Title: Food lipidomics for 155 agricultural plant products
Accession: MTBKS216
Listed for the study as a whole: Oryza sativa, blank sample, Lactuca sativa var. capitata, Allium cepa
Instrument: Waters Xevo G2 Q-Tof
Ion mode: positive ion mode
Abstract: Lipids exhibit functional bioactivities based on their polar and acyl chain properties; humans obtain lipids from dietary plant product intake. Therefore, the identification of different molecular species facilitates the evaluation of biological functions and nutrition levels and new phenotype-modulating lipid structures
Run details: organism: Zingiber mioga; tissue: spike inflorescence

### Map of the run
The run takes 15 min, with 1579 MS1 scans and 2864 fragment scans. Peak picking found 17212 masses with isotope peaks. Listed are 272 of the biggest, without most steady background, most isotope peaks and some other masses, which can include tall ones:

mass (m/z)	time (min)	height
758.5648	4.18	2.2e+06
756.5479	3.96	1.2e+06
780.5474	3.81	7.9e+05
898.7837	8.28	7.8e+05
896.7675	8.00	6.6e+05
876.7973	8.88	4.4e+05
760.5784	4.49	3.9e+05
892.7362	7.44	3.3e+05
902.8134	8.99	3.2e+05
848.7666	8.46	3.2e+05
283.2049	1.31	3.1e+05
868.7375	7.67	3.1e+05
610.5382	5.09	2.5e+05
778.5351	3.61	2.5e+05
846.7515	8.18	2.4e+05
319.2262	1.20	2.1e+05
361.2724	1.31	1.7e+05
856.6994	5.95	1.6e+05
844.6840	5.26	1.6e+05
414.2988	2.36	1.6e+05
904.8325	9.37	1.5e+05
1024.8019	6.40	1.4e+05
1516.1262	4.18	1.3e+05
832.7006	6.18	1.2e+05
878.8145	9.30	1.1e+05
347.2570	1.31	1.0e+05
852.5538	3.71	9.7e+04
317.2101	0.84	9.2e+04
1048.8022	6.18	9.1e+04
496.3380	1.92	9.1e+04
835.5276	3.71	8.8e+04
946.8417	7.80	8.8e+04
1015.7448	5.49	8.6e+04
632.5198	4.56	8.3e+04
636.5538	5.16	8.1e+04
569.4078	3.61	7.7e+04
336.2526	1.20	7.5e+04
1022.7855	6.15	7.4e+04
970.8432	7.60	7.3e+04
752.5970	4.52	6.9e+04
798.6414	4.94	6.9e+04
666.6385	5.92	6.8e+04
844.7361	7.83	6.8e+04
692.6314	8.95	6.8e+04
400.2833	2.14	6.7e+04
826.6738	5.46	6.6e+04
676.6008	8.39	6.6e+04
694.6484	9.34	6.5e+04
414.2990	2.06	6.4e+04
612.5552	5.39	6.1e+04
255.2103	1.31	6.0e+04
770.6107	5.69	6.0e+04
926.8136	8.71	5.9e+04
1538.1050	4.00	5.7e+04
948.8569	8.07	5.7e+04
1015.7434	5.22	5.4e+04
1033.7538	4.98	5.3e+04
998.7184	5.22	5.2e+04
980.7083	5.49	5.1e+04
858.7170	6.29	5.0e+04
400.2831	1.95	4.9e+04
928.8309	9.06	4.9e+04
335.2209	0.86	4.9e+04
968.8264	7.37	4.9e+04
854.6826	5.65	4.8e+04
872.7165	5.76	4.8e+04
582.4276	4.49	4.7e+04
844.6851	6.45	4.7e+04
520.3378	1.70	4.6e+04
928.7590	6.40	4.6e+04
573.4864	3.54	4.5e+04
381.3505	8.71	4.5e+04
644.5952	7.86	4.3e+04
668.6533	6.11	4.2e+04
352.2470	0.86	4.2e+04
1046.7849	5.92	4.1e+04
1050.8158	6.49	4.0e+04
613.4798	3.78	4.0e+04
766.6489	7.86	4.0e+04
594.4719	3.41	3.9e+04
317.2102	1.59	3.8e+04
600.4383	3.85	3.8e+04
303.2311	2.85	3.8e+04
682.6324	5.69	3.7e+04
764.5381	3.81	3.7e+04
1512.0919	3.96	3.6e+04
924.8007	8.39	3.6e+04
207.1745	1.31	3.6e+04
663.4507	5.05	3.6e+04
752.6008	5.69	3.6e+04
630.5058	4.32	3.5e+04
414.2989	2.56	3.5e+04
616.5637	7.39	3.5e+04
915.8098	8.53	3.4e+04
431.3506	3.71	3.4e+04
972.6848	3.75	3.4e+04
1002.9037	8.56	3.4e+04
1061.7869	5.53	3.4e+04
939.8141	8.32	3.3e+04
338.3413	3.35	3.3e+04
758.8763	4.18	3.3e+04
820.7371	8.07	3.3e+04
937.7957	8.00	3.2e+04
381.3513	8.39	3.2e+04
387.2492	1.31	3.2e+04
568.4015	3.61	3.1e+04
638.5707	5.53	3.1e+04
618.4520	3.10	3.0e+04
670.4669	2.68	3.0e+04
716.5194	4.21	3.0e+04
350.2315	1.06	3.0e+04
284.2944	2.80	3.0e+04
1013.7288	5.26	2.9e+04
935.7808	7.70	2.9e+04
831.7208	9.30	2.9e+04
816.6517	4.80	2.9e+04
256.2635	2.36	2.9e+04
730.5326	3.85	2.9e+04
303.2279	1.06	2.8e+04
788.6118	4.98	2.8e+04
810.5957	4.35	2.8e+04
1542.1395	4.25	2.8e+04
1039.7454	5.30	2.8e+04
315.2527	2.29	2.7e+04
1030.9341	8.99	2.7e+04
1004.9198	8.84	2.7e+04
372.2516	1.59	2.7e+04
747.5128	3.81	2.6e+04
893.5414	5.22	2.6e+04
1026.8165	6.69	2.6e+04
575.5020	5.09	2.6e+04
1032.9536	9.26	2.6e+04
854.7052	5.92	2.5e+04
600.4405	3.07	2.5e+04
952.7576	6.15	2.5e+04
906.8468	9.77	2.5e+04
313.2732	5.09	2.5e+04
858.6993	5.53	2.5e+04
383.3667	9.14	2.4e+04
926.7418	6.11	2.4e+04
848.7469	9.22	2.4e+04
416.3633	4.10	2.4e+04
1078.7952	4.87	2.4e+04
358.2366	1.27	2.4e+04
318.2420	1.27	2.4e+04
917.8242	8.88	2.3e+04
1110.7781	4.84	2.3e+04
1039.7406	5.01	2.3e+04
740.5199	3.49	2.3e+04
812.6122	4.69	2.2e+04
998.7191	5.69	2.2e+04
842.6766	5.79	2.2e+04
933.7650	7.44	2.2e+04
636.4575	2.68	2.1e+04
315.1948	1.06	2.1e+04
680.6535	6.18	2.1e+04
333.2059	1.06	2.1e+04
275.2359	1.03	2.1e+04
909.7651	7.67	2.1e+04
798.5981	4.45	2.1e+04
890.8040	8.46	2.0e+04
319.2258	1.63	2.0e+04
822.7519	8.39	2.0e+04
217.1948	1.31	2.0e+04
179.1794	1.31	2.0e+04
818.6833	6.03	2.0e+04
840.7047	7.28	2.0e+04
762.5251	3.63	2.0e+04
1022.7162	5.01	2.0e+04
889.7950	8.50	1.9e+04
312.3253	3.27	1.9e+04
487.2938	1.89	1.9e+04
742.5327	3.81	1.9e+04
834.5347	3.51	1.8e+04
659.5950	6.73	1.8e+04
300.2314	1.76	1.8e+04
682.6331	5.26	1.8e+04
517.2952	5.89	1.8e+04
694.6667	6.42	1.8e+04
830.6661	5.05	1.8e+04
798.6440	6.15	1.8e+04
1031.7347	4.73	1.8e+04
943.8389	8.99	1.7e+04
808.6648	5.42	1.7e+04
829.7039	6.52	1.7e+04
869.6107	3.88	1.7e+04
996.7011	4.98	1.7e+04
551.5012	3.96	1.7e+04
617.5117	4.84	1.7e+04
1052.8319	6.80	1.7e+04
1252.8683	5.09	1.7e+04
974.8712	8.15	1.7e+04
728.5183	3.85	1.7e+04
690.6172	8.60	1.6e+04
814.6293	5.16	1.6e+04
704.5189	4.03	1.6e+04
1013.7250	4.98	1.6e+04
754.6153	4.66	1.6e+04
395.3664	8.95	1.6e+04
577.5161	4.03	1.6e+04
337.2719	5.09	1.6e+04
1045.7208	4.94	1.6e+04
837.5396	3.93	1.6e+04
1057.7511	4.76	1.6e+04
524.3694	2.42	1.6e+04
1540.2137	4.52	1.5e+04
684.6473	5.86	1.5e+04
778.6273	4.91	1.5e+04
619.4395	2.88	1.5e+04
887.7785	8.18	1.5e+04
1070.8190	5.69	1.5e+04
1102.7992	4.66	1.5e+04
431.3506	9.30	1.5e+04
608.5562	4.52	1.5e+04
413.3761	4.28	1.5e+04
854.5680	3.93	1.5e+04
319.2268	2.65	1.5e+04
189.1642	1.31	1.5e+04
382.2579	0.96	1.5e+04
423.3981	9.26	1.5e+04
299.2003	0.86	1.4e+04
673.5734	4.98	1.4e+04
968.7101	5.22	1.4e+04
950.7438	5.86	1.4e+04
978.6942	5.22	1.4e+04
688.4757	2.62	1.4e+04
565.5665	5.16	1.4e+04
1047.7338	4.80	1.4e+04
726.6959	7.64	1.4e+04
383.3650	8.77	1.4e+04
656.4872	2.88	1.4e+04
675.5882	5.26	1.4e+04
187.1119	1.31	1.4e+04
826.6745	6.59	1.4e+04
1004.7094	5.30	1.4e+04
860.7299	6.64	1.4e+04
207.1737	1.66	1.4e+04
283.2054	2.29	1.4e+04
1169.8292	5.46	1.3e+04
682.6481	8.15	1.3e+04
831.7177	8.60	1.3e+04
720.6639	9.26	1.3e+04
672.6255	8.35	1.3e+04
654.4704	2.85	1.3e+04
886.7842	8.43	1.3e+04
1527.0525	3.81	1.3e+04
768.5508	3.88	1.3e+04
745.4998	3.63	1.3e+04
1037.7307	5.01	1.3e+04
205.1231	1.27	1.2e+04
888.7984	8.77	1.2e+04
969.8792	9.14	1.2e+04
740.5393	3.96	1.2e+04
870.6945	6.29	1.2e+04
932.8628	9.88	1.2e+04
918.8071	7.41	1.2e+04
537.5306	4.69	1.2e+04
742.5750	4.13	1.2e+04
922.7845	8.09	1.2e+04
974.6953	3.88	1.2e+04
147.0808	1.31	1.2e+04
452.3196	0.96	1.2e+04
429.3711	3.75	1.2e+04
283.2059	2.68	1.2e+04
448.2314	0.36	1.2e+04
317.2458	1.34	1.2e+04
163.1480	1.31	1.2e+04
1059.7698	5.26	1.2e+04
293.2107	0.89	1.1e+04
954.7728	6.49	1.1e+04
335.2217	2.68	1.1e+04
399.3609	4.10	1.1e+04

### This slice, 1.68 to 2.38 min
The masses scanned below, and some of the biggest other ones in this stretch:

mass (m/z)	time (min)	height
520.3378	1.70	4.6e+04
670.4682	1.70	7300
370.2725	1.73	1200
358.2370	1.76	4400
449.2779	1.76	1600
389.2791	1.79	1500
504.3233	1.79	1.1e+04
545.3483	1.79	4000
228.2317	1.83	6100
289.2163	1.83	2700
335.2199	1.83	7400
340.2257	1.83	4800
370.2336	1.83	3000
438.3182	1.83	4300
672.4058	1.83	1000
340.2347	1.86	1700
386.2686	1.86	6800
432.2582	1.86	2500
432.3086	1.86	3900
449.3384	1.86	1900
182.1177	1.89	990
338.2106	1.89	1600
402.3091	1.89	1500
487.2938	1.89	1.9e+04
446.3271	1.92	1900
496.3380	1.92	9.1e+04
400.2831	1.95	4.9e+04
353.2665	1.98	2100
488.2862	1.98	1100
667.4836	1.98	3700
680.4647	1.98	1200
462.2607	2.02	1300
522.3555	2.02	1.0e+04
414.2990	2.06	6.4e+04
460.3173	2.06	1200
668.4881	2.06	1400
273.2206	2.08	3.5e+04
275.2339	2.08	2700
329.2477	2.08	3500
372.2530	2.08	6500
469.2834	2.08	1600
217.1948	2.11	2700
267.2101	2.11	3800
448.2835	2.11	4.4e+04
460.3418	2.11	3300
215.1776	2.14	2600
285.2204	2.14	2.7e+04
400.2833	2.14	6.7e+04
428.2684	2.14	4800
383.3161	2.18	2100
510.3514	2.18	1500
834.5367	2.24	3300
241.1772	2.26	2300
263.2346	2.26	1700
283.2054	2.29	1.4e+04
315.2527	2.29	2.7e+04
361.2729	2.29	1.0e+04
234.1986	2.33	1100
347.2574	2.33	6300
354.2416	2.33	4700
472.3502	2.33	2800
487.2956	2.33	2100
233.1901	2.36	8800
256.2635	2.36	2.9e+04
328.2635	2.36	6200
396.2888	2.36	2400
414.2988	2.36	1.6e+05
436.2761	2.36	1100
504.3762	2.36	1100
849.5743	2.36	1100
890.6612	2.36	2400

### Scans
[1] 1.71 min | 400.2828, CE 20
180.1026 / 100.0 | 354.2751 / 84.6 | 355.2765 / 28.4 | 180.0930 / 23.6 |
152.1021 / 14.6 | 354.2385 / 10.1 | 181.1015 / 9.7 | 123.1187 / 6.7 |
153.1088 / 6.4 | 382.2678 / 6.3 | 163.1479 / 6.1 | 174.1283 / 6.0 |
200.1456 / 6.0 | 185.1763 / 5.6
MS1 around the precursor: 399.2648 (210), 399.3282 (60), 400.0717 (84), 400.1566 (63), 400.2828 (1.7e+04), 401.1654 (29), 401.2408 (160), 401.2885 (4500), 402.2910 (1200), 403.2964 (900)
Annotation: Best ion formula, uncertain: C25H38NO3+.

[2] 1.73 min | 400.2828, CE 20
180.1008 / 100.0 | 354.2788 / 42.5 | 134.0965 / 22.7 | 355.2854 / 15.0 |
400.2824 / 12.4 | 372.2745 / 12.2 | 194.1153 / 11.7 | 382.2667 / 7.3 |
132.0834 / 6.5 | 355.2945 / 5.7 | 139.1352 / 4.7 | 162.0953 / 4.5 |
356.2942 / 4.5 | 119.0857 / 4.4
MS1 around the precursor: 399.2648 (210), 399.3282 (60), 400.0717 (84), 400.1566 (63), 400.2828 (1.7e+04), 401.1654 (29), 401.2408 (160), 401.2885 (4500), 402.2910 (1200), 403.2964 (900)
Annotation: Best ion formula, uncertain: C25H38NO3+.

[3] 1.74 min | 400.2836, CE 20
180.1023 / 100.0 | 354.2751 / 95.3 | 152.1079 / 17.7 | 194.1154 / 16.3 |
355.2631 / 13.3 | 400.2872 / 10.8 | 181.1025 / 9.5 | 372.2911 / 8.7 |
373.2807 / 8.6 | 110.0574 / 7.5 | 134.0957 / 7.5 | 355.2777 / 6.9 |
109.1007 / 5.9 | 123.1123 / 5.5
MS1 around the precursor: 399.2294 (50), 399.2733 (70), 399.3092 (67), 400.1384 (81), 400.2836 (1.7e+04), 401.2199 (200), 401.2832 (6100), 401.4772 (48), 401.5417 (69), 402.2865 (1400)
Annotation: Best ion formula, uncertain: C25H38NO3+. Estimated probability 0.83.
Peaks:
  m/z 109.1007 C8H13+
  m/z 134.0957 C9H12N+
  m/z 152.1079 C9H14NO+
  m/z 180.1023 C10H14NO2+
  m/z 355.2631 C24H35O2+
  m/z 372.2911 C24H38NO2+
  m/z 400.2872 precursor

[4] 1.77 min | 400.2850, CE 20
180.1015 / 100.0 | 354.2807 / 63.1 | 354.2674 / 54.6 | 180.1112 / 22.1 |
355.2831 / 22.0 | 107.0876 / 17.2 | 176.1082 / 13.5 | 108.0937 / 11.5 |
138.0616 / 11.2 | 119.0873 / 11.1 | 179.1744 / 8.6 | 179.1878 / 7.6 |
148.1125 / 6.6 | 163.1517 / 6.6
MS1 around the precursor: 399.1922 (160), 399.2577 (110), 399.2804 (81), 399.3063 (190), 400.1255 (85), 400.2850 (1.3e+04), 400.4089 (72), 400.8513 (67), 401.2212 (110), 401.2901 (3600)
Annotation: Ion formula C25H38NO3+; adduct and structure open. This scan alone may not settle the call. Estimated probability 0.93.
Peaks:
  m/z 148.1125 C10H14N+
  m/z 180.1015 C10H14NO2+
  m/z 354.2807 C24H36NO+

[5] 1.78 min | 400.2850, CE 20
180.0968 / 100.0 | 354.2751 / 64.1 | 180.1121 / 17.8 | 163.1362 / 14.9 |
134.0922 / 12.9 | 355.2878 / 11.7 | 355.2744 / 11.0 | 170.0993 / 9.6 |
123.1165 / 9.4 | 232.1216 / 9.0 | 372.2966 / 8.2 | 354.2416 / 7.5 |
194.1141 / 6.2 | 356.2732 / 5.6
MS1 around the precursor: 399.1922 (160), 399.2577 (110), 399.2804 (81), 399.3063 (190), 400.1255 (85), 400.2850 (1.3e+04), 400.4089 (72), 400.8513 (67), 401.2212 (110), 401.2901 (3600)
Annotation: Ion formula C25H38NO3+; adduct and structure open. This scan alone may not settle the call. Much of the strong signal is not assigned to this ion.

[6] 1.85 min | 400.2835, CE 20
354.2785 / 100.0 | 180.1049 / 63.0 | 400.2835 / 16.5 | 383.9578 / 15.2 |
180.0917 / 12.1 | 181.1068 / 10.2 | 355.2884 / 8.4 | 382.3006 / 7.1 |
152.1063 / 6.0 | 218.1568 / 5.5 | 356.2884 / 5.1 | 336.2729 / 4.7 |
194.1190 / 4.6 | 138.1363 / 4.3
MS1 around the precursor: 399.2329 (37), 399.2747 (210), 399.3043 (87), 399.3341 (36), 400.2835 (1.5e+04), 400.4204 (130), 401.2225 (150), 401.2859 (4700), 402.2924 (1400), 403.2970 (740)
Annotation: Best ion formula, uncertain: C25H38NO3+.

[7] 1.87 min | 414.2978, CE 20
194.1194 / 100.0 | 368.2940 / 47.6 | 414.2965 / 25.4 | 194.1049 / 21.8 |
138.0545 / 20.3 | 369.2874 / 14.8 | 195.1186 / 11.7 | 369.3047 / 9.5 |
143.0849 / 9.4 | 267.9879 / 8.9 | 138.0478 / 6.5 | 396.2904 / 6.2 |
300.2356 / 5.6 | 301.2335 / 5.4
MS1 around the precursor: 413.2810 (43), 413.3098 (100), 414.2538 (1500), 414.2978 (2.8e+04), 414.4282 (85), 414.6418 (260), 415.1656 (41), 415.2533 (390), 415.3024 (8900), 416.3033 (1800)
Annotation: Mass differences fit CH2O2 to 368.2940. Low-mass fragments fit 143.0849 C11H11+. Formula: undetermined. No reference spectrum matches.

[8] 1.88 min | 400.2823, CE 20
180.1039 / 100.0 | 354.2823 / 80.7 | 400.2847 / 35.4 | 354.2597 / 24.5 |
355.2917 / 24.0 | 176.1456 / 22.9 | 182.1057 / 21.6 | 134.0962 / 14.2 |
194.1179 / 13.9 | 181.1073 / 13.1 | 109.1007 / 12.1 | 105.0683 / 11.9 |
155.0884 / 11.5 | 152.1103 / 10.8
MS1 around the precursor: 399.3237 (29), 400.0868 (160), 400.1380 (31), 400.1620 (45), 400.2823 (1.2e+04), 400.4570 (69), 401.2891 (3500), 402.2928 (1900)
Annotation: Best ion formula, uncertain: C25H38NO3+. This scan alone may not settle the call. Much of the strong signal is not assigned to this ion.

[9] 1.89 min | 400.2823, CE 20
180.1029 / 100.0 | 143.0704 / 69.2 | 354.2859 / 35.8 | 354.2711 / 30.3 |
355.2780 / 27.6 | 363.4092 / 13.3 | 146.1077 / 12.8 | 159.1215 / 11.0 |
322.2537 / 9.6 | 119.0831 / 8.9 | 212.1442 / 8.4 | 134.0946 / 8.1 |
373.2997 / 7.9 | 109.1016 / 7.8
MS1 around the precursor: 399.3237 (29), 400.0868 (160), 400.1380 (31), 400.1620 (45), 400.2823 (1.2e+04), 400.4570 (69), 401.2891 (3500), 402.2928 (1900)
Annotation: Best ion formula, uncertain: C25H38NO3+. This scan alone may not settle the call. Estimated probability 0.84.
Peaks:
  m/z 109.1016 C8H13+
  m/z 143.0704 C7H11O3+
  m/z 180.1029 C10H14NO2+
  m/z 212.1442 C15H18N+
  m/z 322.2537 C23H32N+

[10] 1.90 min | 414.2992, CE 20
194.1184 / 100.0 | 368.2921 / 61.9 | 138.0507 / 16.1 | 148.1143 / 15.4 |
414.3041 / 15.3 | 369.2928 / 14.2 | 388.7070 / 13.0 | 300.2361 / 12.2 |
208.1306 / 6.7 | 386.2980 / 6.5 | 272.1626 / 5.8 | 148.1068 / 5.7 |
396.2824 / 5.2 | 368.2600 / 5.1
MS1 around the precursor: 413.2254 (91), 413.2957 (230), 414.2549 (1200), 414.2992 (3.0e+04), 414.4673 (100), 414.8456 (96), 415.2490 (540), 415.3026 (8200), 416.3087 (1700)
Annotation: Best ion formula, uncertain: C26H40NO3+. This spectrum alone may not be enough to confirm it.

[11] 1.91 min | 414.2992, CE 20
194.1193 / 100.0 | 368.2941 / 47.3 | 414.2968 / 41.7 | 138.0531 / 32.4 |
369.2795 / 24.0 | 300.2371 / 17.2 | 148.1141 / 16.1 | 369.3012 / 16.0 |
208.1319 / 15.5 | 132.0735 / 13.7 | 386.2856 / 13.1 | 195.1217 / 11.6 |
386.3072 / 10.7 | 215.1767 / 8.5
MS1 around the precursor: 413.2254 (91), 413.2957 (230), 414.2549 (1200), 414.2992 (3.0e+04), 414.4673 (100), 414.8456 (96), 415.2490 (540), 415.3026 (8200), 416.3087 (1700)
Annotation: Best ion formula, uncertain: C26H40NO3+. This spectrum alone may not be enough to confirm it.

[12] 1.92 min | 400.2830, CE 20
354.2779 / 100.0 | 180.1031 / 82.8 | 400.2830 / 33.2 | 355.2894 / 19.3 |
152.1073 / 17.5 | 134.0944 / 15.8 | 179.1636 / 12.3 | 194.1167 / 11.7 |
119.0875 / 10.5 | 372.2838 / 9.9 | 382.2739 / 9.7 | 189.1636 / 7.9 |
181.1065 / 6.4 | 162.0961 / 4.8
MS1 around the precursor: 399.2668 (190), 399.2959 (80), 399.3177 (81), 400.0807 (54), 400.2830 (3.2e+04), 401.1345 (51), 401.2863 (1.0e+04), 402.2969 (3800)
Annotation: Best ion formula, uncertain: C25H38NO3+. This scan alone may not settle the call. Estimated probability 0.78.
Peaks:
  m/z 152.1073 C9H14NO+
  m/z 189.1636 C14H21+
  m/z 194.1167 C11H16NO2+
  m/z 354.2779 C24H36NO+
  m/z 382.2739 C25H36NO2+
  m/z 400.2830 precursor

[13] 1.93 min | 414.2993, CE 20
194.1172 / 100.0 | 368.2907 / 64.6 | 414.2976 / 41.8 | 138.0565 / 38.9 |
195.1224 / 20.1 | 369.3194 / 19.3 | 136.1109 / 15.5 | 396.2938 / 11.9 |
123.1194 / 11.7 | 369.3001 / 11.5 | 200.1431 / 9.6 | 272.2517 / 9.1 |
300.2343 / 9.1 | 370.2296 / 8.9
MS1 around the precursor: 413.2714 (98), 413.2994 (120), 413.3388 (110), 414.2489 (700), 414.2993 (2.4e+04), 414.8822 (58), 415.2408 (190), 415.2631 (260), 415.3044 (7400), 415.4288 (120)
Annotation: Best ion formula, uncertain: C26H40NO3+. This spectrum alone may not be enough to confirm it.

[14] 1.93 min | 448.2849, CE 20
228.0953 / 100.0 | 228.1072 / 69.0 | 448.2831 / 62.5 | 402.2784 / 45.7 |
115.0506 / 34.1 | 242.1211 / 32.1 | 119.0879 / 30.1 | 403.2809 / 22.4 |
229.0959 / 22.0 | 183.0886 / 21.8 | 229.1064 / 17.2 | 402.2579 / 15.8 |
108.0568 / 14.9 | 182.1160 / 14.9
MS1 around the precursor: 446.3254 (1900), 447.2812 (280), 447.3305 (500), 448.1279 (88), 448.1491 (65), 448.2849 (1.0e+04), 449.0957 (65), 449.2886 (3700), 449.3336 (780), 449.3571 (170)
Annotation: Formula: undetermined. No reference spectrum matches.

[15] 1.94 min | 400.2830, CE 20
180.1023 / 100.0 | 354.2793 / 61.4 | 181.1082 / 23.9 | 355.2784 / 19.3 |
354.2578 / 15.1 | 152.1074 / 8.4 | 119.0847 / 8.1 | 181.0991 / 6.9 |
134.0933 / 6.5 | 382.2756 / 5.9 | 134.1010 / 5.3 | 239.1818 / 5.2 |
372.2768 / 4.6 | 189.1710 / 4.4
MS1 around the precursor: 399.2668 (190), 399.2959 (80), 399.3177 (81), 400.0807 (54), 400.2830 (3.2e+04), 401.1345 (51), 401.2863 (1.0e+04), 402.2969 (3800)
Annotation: Best ion formula, uncertain: C25H38NO3+. Estimated probability 0.83.
Peaks:
  m/z 119.0847 C9H11+
  m/z 152.1074 C9H14NO+
  m/z 180.1023 C10H14NO2+
  m/z 354.2793 C24H36NO+
  m/z 382.2756 C25H36NO2+

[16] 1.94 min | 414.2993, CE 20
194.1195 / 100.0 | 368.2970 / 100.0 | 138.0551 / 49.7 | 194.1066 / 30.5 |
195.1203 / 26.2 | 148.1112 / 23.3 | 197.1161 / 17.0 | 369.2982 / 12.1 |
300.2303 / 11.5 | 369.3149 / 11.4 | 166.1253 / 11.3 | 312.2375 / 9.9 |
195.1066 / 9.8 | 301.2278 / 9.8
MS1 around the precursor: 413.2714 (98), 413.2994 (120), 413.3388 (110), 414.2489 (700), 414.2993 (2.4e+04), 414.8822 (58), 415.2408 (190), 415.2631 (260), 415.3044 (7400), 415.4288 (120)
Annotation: Best ion formula, uncertain: C26H40NO3+. This spectrum alone may not be enough to confirm it.

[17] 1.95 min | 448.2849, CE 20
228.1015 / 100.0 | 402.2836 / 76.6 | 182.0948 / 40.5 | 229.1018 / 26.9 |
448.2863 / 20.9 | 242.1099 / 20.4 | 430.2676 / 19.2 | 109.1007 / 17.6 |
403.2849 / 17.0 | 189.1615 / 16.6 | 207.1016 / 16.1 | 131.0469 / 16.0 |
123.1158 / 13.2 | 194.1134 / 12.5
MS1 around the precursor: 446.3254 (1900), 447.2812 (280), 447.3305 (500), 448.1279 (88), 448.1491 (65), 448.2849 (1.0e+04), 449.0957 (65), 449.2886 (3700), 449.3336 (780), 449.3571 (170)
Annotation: Low-mass fragments fit 109.1007 C8H13+. Formula: undetermined. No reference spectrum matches.

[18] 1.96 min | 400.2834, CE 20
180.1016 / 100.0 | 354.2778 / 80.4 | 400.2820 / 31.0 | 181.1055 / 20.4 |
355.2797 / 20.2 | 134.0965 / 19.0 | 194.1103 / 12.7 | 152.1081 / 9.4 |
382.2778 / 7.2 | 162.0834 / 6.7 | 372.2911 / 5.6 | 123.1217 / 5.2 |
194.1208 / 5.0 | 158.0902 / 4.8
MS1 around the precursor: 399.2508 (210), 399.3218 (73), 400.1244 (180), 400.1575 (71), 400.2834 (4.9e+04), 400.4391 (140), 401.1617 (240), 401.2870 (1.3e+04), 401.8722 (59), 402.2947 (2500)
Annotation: Best ion formula, uncertain: C25H38NO3+. This scan alone may not settle the call. Estimated probability 0.84.
Peaks:
  m/z 134.0965 C9H12N+
  m/z 180.1016 C10H14NO2+
  m/z 354.2778 C24H36NO+
  m/z 372.2911 C24H38NO2+
  m/z 400.2820 precursor

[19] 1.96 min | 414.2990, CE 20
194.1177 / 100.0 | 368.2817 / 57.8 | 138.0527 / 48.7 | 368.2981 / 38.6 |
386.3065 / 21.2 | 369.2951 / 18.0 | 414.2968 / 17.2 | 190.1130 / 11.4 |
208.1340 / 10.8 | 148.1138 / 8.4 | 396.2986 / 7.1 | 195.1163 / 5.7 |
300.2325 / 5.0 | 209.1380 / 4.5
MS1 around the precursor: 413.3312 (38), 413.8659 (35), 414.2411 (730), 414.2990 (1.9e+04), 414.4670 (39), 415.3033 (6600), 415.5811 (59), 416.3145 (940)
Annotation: Best ion formula, uncertain: C26H40NO3+. This spectrum alone may not be enough to confirm it.

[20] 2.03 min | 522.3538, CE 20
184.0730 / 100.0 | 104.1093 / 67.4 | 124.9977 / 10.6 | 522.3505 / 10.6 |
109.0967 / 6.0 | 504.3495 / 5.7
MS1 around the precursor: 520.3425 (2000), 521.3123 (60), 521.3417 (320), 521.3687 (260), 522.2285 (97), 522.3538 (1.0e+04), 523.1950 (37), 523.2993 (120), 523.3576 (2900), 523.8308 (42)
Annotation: Ion formula C26H53NO7P+; adduct and structure open. Estimated probability 0.98. Likely class: Glycerophospholipids. This scan alone may not settle the call.
Peaks:
  m/z 184.0730 C5H15NO4P+
  m/z 522.3505 precursor

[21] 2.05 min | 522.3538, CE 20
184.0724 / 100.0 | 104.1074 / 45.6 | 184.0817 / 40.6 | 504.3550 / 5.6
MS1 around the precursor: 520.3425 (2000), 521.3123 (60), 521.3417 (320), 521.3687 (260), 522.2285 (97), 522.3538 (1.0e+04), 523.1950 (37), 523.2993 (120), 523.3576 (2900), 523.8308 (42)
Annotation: lysophosphatidylcholine; LPC 18:1; C26H52NO7P; [M+H]+.
Peaks:
  m/z 104.1074 C5H14NO+
  m/z 184.0724 C5H15NO4P+

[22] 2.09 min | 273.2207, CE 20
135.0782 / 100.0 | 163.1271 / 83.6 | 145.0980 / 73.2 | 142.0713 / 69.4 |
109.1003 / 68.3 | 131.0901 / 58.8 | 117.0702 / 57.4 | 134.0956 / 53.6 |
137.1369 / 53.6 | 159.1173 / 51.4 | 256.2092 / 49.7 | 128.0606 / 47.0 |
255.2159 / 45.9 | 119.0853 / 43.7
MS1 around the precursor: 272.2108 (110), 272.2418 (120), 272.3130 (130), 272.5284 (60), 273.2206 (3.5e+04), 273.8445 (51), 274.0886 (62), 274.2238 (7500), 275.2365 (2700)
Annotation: Best ion formula, uncertain: C19H29O+. Much of the strong signal is not assigned to this ion.

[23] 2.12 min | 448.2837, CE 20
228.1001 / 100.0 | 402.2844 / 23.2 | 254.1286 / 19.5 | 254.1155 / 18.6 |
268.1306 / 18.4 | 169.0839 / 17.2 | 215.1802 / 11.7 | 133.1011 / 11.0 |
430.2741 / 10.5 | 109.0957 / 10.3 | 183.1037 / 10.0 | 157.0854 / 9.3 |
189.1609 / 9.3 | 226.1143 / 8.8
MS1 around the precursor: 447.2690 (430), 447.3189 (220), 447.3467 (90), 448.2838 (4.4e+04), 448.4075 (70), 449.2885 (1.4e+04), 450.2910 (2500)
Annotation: Mass differences fit H2O to 430.2741. Low-mass fragments fit 133.1011 C10H13+. Formula: undetermined. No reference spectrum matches.

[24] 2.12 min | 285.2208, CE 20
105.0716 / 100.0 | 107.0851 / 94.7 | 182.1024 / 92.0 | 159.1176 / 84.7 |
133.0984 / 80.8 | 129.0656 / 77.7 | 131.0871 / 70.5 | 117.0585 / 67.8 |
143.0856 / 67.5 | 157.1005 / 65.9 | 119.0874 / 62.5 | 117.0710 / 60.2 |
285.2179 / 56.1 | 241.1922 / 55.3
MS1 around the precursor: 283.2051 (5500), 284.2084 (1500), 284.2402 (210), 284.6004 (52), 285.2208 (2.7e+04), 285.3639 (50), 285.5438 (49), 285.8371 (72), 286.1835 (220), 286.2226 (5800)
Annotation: Low-mass fragments fit 159.1176 C12H15+, 157.1005 C12H13+, 143.0856 C11H11+, 107.0851 C8H11+. Formula: undetermined. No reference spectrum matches.

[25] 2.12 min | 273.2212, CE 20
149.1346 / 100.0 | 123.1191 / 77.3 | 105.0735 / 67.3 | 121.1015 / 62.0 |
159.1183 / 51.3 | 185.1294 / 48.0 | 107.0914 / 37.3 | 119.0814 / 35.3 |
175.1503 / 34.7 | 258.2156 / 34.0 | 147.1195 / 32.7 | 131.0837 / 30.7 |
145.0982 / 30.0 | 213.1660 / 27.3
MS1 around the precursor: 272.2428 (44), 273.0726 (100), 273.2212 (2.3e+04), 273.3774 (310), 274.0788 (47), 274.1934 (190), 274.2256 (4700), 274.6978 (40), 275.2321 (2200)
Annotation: Low-mass fragments fit 121.1015 C9H13+. Formula: undetermined. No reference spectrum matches.

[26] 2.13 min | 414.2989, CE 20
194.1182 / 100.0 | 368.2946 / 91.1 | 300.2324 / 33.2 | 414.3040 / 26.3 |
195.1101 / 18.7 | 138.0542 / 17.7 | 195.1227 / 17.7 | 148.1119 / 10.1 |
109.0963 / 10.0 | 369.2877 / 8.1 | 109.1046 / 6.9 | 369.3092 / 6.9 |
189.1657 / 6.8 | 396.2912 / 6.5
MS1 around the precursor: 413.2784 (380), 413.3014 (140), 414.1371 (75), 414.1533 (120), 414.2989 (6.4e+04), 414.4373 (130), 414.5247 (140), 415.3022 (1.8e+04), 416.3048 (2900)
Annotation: Best ion formula, uncertain: C26H40NO3+. This scan alone may not settle the call. Estimated probability 0.82.
Peaks:
  m/z 138.0542 C7H8NO2+
  m/z 148.1119 C10H14N+
  m/z 194.1182 C11H16NO2+
  m/z 300.2324 C20H30NO+
  m/z 368.2946 C25H38NO+
  m/z 396.2912 C26H38NO2+
  m/z 414.3040 precursor

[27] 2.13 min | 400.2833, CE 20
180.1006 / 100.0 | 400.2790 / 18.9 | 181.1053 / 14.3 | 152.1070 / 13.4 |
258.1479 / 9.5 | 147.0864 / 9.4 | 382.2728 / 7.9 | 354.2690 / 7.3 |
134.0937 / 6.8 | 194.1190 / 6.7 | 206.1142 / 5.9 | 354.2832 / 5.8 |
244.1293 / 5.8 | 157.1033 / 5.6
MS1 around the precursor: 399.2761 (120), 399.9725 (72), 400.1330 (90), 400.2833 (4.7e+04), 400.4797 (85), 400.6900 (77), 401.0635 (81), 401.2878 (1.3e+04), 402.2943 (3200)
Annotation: Best ion formula, uncertain: C25H38NO3+. This scan alone may not settle the call.

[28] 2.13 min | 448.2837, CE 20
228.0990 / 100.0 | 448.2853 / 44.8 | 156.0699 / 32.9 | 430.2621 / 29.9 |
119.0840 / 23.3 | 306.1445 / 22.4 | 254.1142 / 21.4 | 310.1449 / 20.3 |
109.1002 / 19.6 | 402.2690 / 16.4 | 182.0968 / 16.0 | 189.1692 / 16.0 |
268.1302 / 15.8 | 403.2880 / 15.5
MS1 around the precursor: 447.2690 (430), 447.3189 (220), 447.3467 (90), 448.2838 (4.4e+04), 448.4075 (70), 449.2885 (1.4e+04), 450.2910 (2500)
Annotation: Formula: undetermined. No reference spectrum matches.

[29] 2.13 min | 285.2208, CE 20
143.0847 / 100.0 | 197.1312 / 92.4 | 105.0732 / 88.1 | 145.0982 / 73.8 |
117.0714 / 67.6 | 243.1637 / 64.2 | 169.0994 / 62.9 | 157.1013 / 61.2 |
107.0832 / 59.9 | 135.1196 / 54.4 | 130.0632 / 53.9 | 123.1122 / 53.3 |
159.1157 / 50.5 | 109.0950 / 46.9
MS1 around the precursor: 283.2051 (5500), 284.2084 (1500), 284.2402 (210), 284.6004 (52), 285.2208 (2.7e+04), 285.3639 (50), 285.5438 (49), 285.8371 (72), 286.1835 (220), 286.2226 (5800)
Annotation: Best ion formula, uncertain: C20H29O+. Much of the strong signal is not assigned to this ion.

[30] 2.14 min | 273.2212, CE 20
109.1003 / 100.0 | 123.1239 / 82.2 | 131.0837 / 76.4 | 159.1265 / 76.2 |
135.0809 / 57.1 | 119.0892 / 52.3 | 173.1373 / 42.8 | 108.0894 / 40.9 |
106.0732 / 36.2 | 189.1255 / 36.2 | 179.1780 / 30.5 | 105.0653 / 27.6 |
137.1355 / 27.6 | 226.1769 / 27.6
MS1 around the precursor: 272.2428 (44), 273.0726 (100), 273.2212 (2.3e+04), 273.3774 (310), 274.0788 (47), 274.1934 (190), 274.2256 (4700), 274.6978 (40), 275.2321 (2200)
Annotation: Best ion formula, uncertain: C19H29O+. Much of the strong signal is not assigned to this ion.

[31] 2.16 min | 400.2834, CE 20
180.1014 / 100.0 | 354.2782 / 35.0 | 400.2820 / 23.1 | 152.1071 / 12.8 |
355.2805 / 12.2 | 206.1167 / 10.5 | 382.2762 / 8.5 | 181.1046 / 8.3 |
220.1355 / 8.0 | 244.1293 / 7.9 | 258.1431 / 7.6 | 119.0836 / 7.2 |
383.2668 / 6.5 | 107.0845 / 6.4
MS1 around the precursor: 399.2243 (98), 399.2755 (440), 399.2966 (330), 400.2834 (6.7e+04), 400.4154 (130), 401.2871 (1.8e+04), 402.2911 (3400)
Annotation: Best ion formula, uncertain: C25H38NO3+. This scan alone may not settle the call. Estimated probability 0.78.
Peaks:
  m/z 152.1071 C9H14NO+
  m/z 180.1014 C10H14NO2+
  m/z 206.1167 C12H16NO2+
  m/z 354.2782 C24H36NO+
  m/z 382.2762 C25H36NO2+
  m/z 400.2820 precursor

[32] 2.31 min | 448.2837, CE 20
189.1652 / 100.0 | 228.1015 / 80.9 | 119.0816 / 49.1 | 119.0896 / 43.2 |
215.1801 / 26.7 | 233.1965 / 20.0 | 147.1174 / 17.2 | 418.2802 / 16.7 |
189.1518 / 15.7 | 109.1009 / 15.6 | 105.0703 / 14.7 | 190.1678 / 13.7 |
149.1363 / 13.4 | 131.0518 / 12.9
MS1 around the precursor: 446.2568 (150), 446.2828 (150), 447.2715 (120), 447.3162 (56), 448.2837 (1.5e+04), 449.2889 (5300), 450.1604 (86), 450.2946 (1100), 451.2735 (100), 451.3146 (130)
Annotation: Best ion formula, uncertain: C29H38NO3+.

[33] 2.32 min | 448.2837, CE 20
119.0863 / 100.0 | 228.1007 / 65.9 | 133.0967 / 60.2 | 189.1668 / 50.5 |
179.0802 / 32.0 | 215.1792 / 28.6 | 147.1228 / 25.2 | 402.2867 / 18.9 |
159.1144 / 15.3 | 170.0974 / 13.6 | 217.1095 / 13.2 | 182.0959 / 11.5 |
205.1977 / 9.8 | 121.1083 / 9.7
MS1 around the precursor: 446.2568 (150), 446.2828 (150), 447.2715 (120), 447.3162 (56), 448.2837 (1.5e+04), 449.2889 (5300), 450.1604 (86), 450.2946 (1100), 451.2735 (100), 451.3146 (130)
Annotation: Low-mass fragments fit 170.0974 C12H12N+, 133.0967 C5H13N2O2+, 119.0863 C9H11+. Formula: undetermined. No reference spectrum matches.

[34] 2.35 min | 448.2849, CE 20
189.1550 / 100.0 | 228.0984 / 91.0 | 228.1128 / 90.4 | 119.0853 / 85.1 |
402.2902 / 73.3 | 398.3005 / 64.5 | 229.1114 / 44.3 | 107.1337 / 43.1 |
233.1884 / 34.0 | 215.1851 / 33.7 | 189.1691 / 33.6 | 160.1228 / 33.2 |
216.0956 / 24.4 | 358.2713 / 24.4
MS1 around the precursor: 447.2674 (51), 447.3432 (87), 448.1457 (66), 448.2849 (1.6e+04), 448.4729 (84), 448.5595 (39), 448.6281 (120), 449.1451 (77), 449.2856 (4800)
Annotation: Low-mass fragments fit 119.0853 C9H11+. Formula: undetermined. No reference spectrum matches.

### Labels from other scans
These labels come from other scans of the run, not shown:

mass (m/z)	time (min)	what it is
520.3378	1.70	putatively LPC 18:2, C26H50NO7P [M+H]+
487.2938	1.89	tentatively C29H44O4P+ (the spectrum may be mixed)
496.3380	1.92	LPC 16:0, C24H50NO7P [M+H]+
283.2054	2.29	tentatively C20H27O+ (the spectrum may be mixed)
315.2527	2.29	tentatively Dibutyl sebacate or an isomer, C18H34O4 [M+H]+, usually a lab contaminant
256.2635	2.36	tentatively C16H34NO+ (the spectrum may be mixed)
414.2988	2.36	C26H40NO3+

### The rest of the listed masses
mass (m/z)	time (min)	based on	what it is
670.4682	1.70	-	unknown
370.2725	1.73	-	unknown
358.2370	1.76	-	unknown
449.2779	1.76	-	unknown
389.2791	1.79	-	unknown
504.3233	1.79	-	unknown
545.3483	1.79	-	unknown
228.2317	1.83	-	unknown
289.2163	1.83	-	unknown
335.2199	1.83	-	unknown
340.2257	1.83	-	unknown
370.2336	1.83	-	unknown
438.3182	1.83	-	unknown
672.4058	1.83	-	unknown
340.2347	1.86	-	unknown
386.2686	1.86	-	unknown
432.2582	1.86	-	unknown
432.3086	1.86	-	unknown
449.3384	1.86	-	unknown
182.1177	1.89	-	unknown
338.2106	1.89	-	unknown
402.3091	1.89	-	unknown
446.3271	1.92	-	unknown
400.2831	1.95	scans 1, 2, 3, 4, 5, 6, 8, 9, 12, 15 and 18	tentatively C25H38NO3+
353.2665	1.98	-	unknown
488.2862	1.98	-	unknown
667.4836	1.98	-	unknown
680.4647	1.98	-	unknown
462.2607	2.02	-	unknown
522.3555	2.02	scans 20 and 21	LPC 18:1, C26H52NO7P [M+H]+
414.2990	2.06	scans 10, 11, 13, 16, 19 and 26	tentatively C26H40NO3+
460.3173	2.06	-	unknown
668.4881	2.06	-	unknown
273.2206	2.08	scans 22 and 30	tentatively C19H29O+ (the spectrum may be mixed)
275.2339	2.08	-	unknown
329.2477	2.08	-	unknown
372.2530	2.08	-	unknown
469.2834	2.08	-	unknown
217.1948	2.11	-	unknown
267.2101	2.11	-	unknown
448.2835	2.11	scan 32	tentatively C29H38NO3+
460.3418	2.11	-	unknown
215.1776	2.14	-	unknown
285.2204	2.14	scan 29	tentatively C20H29O+ (the spectrum may be mixed)
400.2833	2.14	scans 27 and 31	tentatively C25H38NO3+
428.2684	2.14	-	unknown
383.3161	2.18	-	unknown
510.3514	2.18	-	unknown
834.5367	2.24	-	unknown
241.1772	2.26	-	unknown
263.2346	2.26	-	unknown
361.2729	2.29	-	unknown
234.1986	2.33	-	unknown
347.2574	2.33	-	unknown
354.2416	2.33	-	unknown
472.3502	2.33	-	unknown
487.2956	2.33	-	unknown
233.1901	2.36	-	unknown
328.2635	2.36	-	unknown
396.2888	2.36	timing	probably [M+H-H2O]+ of the molecule that gives 414.2988 (C26H39NO3)
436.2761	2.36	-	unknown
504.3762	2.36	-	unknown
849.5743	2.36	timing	probably [2M+Na]+ of the molecule that gives 414.2988 (C26H39NO3)
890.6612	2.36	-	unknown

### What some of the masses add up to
- At 2.36 min, 3 masses probably come from one molecule, C26H39NO3: 414.2988 [M+H]+, 396.2888 [M+H-H2O]+ and 849.5743 [2M+Na]+.